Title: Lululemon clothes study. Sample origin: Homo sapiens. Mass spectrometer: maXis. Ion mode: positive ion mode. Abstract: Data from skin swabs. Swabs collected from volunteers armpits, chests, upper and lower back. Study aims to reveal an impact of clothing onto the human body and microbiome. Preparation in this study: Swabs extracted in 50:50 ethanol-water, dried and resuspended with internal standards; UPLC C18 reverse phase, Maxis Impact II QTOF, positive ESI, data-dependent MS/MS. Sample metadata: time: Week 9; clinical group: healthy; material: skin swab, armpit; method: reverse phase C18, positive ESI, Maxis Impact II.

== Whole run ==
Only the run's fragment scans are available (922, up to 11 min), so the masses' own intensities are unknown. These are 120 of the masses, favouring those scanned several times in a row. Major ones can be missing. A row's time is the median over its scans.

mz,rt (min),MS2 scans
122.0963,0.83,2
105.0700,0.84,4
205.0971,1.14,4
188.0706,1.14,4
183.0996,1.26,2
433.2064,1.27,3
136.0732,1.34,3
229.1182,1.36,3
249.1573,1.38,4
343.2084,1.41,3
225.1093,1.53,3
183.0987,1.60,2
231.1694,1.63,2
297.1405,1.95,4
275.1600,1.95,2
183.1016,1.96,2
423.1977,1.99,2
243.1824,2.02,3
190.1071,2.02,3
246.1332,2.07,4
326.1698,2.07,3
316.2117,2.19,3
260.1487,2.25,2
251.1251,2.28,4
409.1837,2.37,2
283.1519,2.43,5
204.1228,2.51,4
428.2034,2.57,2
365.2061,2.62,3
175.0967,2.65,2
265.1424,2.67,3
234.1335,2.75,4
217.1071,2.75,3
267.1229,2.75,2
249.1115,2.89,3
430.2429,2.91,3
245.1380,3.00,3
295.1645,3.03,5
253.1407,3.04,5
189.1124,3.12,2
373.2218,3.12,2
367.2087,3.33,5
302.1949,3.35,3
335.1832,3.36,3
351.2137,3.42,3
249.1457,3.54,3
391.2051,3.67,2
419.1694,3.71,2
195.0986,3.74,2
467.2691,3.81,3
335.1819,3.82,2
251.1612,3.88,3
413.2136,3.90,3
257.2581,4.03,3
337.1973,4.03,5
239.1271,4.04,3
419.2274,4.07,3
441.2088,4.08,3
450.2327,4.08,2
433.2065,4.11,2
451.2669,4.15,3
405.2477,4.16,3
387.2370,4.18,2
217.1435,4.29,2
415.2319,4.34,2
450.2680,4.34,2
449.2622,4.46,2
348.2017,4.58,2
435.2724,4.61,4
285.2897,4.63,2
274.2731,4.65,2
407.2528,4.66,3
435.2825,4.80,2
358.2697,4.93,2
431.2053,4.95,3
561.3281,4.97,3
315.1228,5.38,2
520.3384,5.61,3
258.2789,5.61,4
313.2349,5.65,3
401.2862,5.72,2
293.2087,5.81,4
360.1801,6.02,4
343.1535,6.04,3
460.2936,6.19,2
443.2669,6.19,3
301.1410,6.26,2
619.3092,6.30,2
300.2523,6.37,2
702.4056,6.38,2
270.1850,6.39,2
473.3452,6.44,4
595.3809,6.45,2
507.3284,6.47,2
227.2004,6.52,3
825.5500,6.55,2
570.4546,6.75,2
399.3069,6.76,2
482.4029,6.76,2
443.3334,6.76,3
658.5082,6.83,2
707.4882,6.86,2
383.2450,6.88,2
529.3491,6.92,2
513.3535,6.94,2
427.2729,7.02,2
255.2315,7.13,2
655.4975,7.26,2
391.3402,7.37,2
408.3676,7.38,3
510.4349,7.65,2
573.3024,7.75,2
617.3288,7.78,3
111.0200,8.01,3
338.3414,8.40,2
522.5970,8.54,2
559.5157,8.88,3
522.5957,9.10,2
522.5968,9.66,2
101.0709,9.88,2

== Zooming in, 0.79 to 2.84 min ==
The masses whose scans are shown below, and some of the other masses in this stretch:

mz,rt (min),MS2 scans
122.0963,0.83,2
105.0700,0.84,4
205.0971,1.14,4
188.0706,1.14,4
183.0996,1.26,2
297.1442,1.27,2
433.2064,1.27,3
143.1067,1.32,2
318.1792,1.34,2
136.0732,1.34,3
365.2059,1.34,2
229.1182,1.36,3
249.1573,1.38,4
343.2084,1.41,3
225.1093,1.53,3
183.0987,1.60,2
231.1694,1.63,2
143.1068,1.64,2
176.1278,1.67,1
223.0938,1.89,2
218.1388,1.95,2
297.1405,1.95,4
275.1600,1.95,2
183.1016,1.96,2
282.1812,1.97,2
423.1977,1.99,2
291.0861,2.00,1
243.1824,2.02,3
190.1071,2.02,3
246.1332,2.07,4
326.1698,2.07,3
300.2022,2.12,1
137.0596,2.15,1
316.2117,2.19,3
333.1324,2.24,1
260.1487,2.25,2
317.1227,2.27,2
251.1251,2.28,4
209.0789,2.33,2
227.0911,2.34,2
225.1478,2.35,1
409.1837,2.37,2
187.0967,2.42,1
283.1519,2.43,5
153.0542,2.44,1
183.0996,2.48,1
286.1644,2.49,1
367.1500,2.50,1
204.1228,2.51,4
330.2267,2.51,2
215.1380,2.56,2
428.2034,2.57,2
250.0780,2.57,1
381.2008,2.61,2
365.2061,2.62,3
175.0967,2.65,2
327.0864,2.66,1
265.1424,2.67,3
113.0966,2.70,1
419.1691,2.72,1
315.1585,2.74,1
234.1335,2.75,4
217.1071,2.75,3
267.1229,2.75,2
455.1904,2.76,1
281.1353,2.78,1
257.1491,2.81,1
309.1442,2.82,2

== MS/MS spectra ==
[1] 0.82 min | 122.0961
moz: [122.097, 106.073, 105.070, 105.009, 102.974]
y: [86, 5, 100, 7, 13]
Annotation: The ion is C8H12N+.
Peak assignments: m/z 122.097 C8H12N+ (precursor); m/z 105.070 C8H9+ loss of NH3

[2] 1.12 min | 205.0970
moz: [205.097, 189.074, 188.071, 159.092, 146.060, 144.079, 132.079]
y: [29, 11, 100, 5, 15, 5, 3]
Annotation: Level 2: Tryptophan | C11H12N2O2 | [M+H]+ | NC(Cc1c[nH]c2ccccc12)C(=O)O The spectrum does not separate it from O=C(O)CNCc1c[nH]c2ccccc12.
Peak assignments: m/z 205.097 C11H13N2O2+ (precursor); m/z 188.071 C11H10NO2+ loss of NH3; m/z 159.092 C10H11N2+ loss of CH2O2; m/z 146.060 C9H8NO+ loss of C2H5NO; m/z 144.079 C10H10N+ loss of CH3NO2; m/z 132.079 C9H10N+ loss of C2H3NO2

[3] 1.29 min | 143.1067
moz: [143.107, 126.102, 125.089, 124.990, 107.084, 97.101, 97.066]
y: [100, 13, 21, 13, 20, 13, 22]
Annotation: C8H15O2+; most likely C8H14O2 as [M+H]+. No structure assigned.
Peak assignments: m/z 143.107 C8H15O2+ (precursor); m/z 107.084 C8H11+ loss of 2 H2O; m/z 97.101 C7H13+ loss of CH2O2; m/z 97.066 C6H9O+ loss of C2H6O
Ranked candidates for C8H14O2 [M+H]+: 0.43 CCCC1CCCC(=O)O1; 0.06 ethyl 2-methyl-3-pentenoate, CC=CC(C)C(=O)OCC; 0.04 4-hydroxy-2,3-dimethylcyclohexan-1-one, CC1C(=O)CCC(O)C1C; 0.47 not listed

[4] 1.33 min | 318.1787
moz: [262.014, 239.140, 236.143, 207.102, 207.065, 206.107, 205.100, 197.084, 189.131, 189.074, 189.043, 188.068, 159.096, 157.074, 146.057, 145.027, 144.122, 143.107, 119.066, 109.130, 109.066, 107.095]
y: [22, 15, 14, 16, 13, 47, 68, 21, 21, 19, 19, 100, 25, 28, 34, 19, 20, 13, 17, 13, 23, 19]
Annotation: Best ion formula, uncertain: C17H24N3O3+.

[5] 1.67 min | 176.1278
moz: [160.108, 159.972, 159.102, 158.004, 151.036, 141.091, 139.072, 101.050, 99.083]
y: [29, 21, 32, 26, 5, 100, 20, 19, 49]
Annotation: The ion is C8H18NO3+.
Peak assignments: m/z 159.102 C8H15O3+ loss of NH3; m/z 141.091 C8H13O2+ loss of H2O + NH3

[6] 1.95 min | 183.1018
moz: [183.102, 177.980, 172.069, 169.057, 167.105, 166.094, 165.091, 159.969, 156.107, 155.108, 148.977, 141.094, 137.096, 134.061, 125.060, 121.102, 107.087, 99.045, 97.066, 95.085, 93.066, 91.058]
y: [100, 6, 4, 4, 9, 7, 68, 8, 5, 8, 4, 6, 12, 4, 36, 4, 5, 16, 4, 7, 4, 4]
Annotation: The ion is C10H15O3+.
Peak assignments: m/z 183.102 C10H15O3+ (precursor); m/z 165.091 C10H13O2+ loss of H2O; m/z 155.108 C9H15O2+ loss of CO; m/z 137.096 C9H13O+ loss of CH2O2; m/z 125.060 C7H9O2+ loss of C3H6O; m/z 121.102 C9H13+ loss of CH2O3; m/z 107.087 C8H11+ loss of C2H4O3; m/z 99.045 C5H7O2+ loss of C5H8O; m/z 97.066 C6H9O+ loss of C4H6O2; m/z 95.085 C7H11+ loss of C3H4O3

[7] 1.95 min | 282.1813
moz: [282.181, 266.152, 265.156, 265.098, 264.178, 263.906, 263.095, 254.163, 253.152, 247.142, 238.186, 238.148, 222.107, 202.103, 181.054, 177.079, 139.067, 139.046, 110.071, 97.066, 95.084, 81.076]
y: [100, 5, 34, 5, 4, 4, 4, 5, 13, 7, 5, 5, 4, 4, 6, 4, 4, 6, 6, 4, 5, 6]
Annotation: Precursor loses NH3 to 265.156.

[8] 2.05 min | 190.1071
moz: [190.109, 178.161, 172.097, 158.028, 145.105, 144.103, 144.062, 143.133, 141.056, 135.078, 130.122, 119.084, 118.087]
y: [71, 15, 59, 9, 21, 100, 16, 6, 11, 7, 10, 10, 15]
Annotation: The ion is C8H16NO4+.
Peak assignments: m/z 190.109 C8H16NO4+ (precursor); m/z 172.097 C8H14NO3+ loss of H2O; m/z 144.103 C7H14NO2+ loss of CH2O2; m/z 141.056 C7H9O3+; m/z 118.087 C5H12NO2+ loss of C3H4O2

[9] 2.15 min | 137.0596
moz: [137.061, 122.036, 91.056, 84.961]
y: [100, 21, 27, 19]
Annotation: C8H9O2+; most likely C8H8O2 as [M+H]+. No structure assigned.
Peak assignments: m/z 137.061 C8H9O2+ (precursor); m/z 91.056 C7H7+ loss of CH2O2
Ranked candidates for C8H8O2 [M+H]+: 0.15 2,7-dimethyl-6-oxabicyclo[3.1.1]hepta-1,3,5(7)-trien-3-ol, Cc1c(O)cc2c(C)c1O2; 0.06 2,5-dimethyl-7-oxabicyclo[4.1.0]hepta-1(6),2,4-trien-3-ol, Cc1cc(O)c(C)c2c1O2; 0.04 Phenylacetic acid, O=C(O)Cc1ccccc1; 0.75 not listed

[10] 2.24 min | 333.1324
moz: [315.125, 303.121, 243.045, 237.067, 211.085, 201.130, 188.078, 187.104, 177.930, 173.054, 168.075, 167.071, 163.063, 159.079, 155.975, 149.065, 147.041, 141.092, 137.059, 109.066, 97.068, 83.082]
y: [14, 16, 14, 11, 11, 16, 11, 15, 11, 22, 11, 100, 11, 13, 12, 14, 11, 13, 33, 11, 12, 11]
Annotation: Best ion formula, uncertain: C18H21O6+. Much of the strong signal is not assigned to this ion.

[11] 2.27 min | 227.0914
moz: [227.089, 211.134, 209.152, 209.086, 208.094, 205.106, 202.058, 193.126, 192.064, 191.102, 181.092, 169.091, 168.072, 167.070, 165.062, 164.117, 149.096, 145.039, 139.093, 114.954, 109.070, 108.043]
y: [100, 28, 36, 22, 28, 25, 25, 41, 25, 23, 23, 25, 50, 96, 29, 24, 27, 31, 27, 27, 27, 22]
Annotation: Best ion formula, uncertain: C11H15O5+. A better scan would help confirm this. Much of the strong signal is not assigned to this ion.

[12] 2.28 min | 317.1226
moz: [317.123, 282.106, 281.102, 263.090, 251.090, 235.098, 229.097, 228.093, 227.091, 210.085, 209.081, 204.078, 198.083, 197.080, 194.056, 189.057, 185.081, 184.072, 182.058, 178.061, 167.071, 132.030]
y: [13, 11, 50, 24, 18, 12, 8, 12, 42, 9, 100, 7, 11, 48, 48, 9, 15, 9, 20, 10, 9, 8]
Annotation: C14H21O8+; most likely C14H20O8 as [M+H]+. No structure assigned.
Peak assignments: m/z 317.123 C14H21O8+ (precursor); m/z 281.102 C14H17O6+ loss of 2 H2O; m/z 263.090 C14H15O5+ loss of 3 H2O; m/z 251.090 C13H15O5+; m/z 235.098 C13H15O4+; m/z 227.091 C11H15O5+ loss of C3H6O3; m/z 209.081 C11H13O4+; m/z 197.080 C10H13O4+; m/z 185.081 C9H13O4+; m/z 167.071 C9H11O3+

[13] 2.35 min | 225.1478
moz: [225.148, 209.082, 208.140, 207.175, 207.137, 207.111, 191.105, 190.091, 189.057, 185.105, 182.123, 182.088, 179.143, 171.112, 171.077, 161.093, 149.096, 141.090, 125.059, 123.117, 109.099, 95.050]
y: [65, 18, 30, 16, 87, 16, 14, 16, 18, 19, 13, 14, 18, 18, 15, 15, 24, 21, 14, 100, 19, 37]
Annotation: The ion is C13H21O3+.
Peak assignments: m/z 225.148 C13H21O3+ (precursor); m/z 207.137 C13H19O2+ loss of H2O; m/z 191.105 C12H15O2+; m/z 179.143 C12H19O+ loss of CH2O2; m/z 149.096 C10H13O+ loss of C3H8O2; m/z 141.090 C8H13O2+ loss of C5H8O; m/z 125.059 C7H9O2+; m/z 123.117 C9H15+; m/z 95.050 C6H7O+

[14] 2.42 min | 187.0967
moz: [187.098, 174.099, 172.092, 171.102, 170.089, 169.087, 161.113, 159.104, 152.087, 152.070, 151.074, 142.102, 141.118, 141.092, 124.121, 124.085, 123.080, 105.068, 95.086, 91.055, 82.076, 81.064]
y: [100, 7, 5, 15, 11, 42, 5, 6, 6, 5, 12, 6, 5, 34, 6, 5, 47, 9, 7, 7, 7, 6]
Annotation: C9H15O4+; most likely C9H14O4 as [M+H]+. No structure assigned.
Peak assignments: m/z 187.098 C9H15O4+ (precursor); m/z 169.087 C9H13O3+ loss of H2O; m/z 151.074 C9H11O2+ loss of 2 H2O; m/z 141.092 C8H13O2+ loss of CH2O2; m/z 123.080 C8H11O+ loss of CH2O2 + H2O; m/z 105.068 C8H9+; m/z 95.086 C7H11+ loss of C2H4O4; m/z 91.055 C7H7+

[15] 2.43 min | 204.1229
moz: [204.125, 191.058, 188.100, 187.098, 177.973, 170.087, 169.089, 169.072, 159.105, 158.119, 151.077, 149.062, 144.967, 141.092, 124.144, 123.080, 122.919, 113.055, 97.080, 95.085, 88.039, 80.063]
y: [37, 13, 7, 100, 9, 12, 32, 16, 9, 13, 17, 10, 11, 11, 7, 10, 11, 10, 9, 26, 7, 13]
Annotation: C9H18NO4+; most likely C9H14O4 as [M+NH4]+. No structure assigned.
Peak assignments: m/z 204.125 C9H18NO4+ (precursor); m/z 187.098 C9H15O4+ loss of NH3; m/z 158.119 C8H16NO2+ loss of CH2O2; m/z 151.077 C9H11O2+ loss of 2 H2O + NH3; m/z 141.092 C8H13O2+ loss of CH5NO2; m/z 123.080 C8H11O+; m/z 95.085 C7H11+
Ranked candidates for C9H14O4 [M+NH4]+: 0.12 5-(2-Methylpropyl)tetrahydro-2-oxo-3-furancarboxylic acid, CC(C)CC1CC(C(=O)O)C(=O)O1; 0.05 5-Butyltetrahydro-2-oxo-3-furancarboxylic acid, CCCCC1CC(C(=O)O)C(=O)O1; 0.03 3-(Carboxymethyl)-2,2-dimethylcyclobutanecarboxylic acid, CC1(C)C(CC(=O)O)CC1C(=O)O; 0.03 4-butyl-5-oxooxolane-2-carboxylic acid, CCCCC1CC(C(=O)O)OC1=O; 0.77 not listed

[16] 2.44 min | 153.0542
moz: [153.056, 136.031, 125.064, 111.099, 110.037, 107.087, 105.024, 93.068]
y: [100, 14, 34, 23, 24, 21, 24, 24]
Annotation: Best ion formula, uncertain: C8H9O3+. A better scan would help confirm this.

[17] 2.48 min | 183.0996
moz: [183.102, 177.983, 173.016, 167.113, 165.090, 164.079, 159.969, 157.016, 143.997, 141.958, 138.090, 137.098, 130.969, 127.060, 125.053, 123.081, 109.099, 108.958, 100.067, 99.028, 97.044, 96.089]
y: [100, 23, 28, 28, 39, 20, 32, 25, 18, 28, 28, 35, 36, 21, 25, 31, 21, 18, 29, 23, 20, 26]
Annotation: Best ion formula, uncertain: C10H15O3+. A better scan would help confirm this. Much of the strong signal is not assigned to this ion.

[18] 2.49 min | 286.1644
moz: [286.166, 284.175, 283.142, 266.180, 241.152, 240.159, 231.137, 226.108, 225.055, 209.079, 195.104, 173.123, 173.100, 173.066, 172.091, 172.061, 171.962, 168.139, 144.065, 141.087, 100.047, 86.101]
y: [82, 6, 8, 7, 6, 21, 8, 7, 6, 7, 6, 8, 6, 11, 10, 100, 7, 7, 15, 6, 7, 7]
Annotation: C14H24NO5+; most likely C14H23NO5 as [M+H]+. No structure assigned. A better scan would help confirm this.
Peak assignments: m/z 286.166 C14H24NO5+ (precursor); m/z 240.159 C13H22NO3+ loss of CH2O2; m/z 226.108 C11H16NO4+ loss of C3H8O; m/z 209.079 C11H13O4+; m/z 172.061 C7H10NO4+; m/z 168.139 C10H18NO+; m/z 144.065 C6H10NO3+

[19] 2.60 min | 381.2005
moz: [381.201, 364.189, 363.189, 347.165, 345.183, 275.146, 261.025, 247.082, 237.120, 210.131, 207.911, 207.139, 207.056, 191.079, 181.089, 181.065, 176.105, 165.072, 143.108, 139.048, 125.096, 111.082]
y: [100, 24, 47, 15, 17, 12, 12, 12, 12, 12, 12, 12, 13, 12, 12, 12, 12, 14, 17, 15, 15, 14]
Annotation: Precursor loses H2O to 363.189, 2 H2O to 345.183. Small ions: 143.108 C8H15O2+.

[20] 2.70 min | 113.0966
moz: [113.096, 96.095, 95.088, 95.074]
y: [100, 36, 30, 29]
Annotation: Best ion formula, uncertain: C7H13O+.

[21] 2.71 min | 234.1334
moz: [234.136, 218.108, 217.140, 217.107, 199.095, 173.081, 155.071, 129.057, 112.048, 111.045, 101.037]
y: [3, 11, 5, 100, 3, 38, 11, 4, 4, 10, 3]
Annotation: The ion is C10H20NO5+.
Peak assignments: m/z 234.136 C10H20NO5+ (precursor); m/z 217.107 C10H17O5+ loss of NH3; m/z 173.081 C8H13O4+ loss of C2H7NO; m/z 155.071 C8H11O3+; m/z 111.045 C6H7O2+

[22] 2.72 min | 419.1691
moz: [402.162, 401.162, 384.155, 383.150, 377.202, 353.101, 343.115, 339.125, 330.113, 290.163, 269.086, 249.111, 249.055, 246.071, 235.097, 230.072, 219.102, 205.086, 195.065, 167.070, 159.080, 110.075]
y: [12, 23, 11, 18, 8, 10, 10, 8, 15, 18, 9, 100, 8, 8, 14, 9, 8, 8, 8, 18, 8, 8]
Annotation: C22H27O8+; most likely C22H26O8 as [M+H]+. No structure assigned.
Peak assignments: m/z 401.162 C22H25O7+ loss of H2O; m/z 383.150 C22H23O6+ loss of 2 H2O; m/z 353.101 C20H17O6+; m/z 343.115 C19H19O6+ loss of C3H8O2; m/z 339.125 C20H19O5+; m/z 249.111 C14H17O4+; m/z 235.097 C13H15O4+; m/z 219.102 C13H15O3+; m/z 205.086 C12H13O3+; m/z 195.065 C10H11O4+; m/z 167.070 C9H11O3+; m/z 159.080 C11H11O+

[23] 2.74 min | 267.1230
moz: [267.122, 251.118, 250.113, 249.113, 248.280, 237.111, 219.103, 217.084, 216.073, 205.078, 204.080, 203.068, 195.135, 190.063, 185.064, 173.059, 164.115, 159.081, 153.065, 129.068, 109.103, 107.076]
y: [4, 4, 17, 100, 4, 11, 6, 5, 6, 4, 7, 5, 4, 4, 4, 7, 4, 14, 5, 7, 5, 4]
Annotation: C14H19O5+; most likely C14H18O5 as [M+H]+. No structure assigned.
Peak assignments: m/z 267.122 C14H19O5+ (precursor); m/z 249.113 C14H17O4+ loss of H2O; m/z 237.111 C13H17O4+ loss of CH2O; m/z 219.103 C13H15O3+ loss of CH4O2; m/z 217.084 C13H13O3+; m/z 203.068 C12H11O3+; m/z 173.059 C11H9O2+; m/z 159.081 C11H11O+; m/z 129.068 C10H9+
Ranked candidates for C14H18O5 [M+H]+: 0.10 3-methoxyl-botryosphaerone D, CCc1c(OC)cc2c(c1O)C(=O)CC(OC)C2O; 0.90 not listed

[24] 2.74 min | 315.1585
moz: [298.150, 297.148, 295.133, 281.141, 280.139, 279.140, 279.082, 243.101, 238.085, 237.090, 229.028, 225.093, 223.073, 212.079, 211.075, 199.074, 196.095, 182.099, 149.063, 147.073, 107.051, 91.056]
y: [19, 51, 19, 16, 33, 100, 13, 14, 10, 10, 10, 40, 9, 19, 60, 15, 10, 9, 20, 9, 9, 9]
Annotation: The ion is C19H23O4+.
Peak assignments: m/z 297.148 C19H21O3+ loss of H2O; m/z 279.140 C19H19O2+ loss of 2 H2O; m/z 243.101 C15H15O3+ loss of C4H8O; m/z 237.090 C16H13O2+; m/z 225.093 C15H13O2+ loss of C4H10O2; m/z 211.075 C14H11O2+; m/z 199.074 C13H11O2+; m/z 107.051 C7H7O+; m/z 91.056 C7H7+

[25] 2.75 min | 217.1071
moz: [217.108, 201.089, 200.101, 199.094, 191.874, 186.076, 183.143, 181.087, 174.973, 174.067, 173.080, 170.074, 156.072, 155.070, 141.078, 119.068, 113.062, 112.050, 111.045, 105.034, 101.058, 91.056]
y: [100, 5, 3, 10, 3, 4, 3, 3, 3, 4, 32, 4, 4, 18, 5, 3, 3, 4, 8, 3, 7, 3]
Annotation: [M+H]+ of C10H16O5; best candidate, uncertain: Lactone G (AA-DEG), O=C1CCCCC(=O)OCCOCCO1. A better scan would help confirm this.
Peak assignments: m/z 217.108 C10H17O5+ (precursor); m/z 199.094 C10H15O4+ loss of H2O; m/z 181.087 C10H13O3+ loss of 2 H2O; m/z 173.080 C8H13O4+ loss of C2H4O; m/z 155.070 C8H11O3+ loss of C2H6O2; m/z 119.068 C5H11O3+ loss of C5H6O2; m/z 113.062 C6H9O2+; m/z 111.045 C6H7O2+; m/z 105.034 C7H5O+; m/z 101.058 C5H9O2+; m/z 91.056 C7H7+
Ranked candidates for C10H16O5 [M+H]+: 0.58 Lactone G (AA-DEG), O=C1CCCCC(=O)OCCOCCO1; 0.42 not listed

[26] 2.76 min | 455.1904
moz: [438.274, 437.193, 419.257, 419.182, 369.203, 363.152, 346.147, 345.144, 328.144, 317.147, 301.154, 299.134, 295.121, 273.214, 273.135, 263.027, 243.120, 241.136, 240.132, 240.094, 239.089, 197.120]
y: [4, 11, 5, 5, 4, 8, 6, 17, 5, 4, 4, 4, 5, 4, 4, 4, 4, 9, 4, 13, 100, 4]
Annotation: Comes out with scan 25, and the two masses fit one molecule, C10H16O5, as [M+H]+ there and [2M+Na]+ here. [2M+Na]+ of C10H16O5, probably Lactone G (AA-DEG), O=C1CCCCC(=O)OCCOCCO1. Another ion of the same compound would help confirm this.
Peak assignments: m/z 317.147 C11H25O10+; m/z 295.121 C15H19O6+

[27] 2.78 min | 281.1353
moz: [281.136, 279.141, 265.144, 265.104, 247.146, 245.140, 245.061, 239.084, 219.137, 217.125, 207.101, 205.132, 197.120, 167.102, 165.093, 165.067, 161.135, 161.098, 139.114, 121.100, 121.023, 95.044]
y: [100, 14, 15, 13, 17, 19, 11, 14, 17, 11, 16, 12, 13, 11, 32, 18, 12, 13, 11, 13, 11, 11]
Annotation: Best ion formula, uncertain: C15H21O5+. A better scan would help confirm this.

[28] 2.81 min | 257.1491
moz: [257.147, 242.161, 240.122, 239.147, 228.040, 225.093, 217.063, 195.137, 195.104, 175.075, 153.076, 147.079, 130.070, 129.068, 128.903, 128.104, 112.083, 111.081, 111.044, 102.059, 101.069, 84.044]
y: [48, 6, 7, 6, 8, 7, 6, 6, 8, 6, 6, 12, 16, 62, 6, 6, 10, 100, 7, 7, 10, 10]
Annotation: C12H21N2O4+; most likely C12H20N2O4 as [M+H]+. No structure assigned.
Peak assignments: m/z 257.147 C12H21N2O4+ (precursor); m/z 240.122 C12H18NO4+ loss of NH3; m/z 195.104 C11H15O3+ loss of CH6N2O; m/z 175.075 C11H11O2+; m/z 147.079 C10H11O+; m/z 129.068 C5H9N2O2+; m/z 111.081 C7H11O+; m/z 111.044 C6H7O2+; m/z 84.044 C4H6NO+

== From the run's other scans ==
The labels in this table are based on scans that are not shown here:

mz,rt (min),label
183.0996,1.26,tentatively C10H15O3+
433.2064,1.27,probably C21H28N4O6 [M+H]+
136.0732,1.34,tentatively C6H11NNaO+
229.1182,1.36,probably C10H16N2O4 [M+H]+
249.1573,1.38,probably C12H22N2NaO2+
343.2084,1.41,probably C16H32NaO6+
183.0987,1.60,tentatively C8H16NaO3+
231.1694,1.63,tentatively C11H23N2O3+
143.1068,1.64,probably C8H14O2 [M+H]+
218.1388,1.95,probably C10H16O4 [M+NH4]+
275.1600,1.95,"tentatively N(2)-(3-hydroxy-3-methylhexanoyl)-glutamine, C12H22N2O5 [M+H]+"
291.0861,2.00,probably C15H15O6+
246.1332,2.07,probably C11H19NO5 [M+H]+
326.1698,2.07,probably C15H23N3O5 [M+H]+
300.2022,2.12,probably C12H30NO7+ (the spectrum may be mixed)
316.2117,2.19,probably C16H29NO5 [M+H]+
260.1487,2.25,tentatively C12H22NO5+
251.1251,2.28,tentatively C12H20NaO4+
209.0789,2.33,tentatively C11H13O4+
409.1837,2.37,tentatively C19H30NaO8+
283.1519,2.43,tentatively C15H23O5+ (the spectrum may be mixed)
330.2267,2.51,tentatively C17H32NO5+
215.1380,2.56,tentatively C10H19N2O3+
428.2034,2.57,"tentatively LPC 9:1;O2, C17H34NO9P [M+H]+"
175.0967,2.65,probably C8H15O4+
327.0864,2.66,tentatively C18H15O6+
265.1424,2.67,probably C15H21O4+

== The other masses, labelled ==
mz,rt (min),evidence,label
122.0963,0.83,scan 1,C8H12N+
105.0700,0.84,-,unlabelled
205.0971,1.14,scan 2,"putatively Tryptophan or an isomer, C11H12N2O2 [M+H]+"
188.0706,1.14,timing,probably [M+H-NH3]+ of the molecule that gives 205.0971 (putatively Tryptophan or an isomer)
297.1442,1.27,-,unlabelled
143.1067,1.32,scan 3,probably C8H14O2 [M+H]+
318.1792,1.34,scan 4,tentatively C17H24N3O3+
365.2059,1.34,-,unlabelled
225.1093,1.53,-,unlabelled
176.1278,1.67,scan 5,C8H18NO3+
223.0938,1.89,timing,probably [M+Na]+ of the molecule that gives 218.1388 (C10H16O4)
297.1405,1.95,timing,probably [M+Na]+ of the molecule that gives 275.1600 (tentatively N(2)-(3-hydroxy-3-methylhexanoyl)-glutamine)
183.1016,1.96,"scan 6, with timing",probably [M+H-H2O]+ of the molecule that gives 218.1388 (C10H16O4)
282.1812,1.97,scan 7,unlabelled
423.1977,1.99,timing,probably [2M+Na]+ of the molecule that gives 218.1388 (C10H16O4)
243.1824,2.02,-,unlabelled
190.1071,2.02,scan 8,C8H16NO4+
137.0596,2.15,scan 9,probably C8H8O2 [M+H]+
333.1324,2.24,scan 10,tentatively C18H21O6+ (the spectrum may be mixed)
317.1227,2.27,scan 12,probably C14H20O8 [M+H]+
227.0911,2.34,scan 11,tentatively C11H15O5+ (the spectrum may be mixed)
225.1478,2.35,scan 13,C13H21O3+
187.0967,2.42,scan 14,probably C9H14O4 [M+H]+
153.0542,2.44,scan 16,tentatively C8H9O3+
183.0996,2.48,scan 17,tentatively C10H15O3+ (the spectrum may be mixed)
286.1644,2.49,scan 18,probably C14H23NO5 [M+H]+
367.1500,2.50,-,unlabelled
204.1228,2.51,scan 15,probably C9H14O4 [M+NH4]+
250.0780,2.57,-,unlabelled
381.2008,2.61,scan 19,unlabelled
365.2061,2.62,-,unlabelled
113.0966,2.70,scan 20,tentatively C7H13O+
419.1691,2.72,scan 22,probably C22H26O8 [M+H]+
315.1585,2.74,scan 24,C19H23O4+
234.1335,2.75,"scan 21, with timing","probably [M+NH4]+ of the molecule that gives 455.1904 (likely Lactone G (AA-DEG)), usually a lab contaminant"
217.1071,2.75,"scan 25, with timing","probably [M+H]+ of the molecule that gives 455.1904 (likely Lactone G (AA-DEG)), usually a lab contaminant"
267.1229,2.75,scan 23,probably C14H18O5 [M+H]+
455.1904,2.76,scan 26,"likely Lactone G (AA-DEG), C10H16O5 [2M+Na]+, usually a lab contaminant"
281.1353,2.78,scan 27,tentatively C15H21O5+
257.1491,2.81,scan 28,probably C12H20N2O4 [M+H]+
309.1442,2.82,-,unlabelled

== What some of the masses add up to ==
- At 1.14 min, 2 masses probably come from one molecule, putatively Tryptophan or an isomer (C11H12N2O2): 205.0971 [M+H]+ and 188.0706 [M+H-NH3]+.
- At 1.95 min, 4 masses probably come from one molecule, C10H16O4: 218.1388 [M+NH4]+, 223.0938 [M+Na]+, 183.1016 [M+H-H2O]+ and 423.1977 [2M+Na]+.
- At 1.95 min, 2 masses probably come from one molecule, tentatively N(2)-(3-hydroxy-3-methylhexanoyl)-glutamine (C12H22N2O5): 275.1600 [M+H]+ and 297.1405 [M+Na]+.
- At 2.76 min, 3 masses probably come from one molecule, likely Lactone G (AA-DEG) (C10H16O5), usually a lab contaminant: 455.1904 [2M+Na]+, 217.1071 [M+H]+ and 234.1335 [M+NH4]+.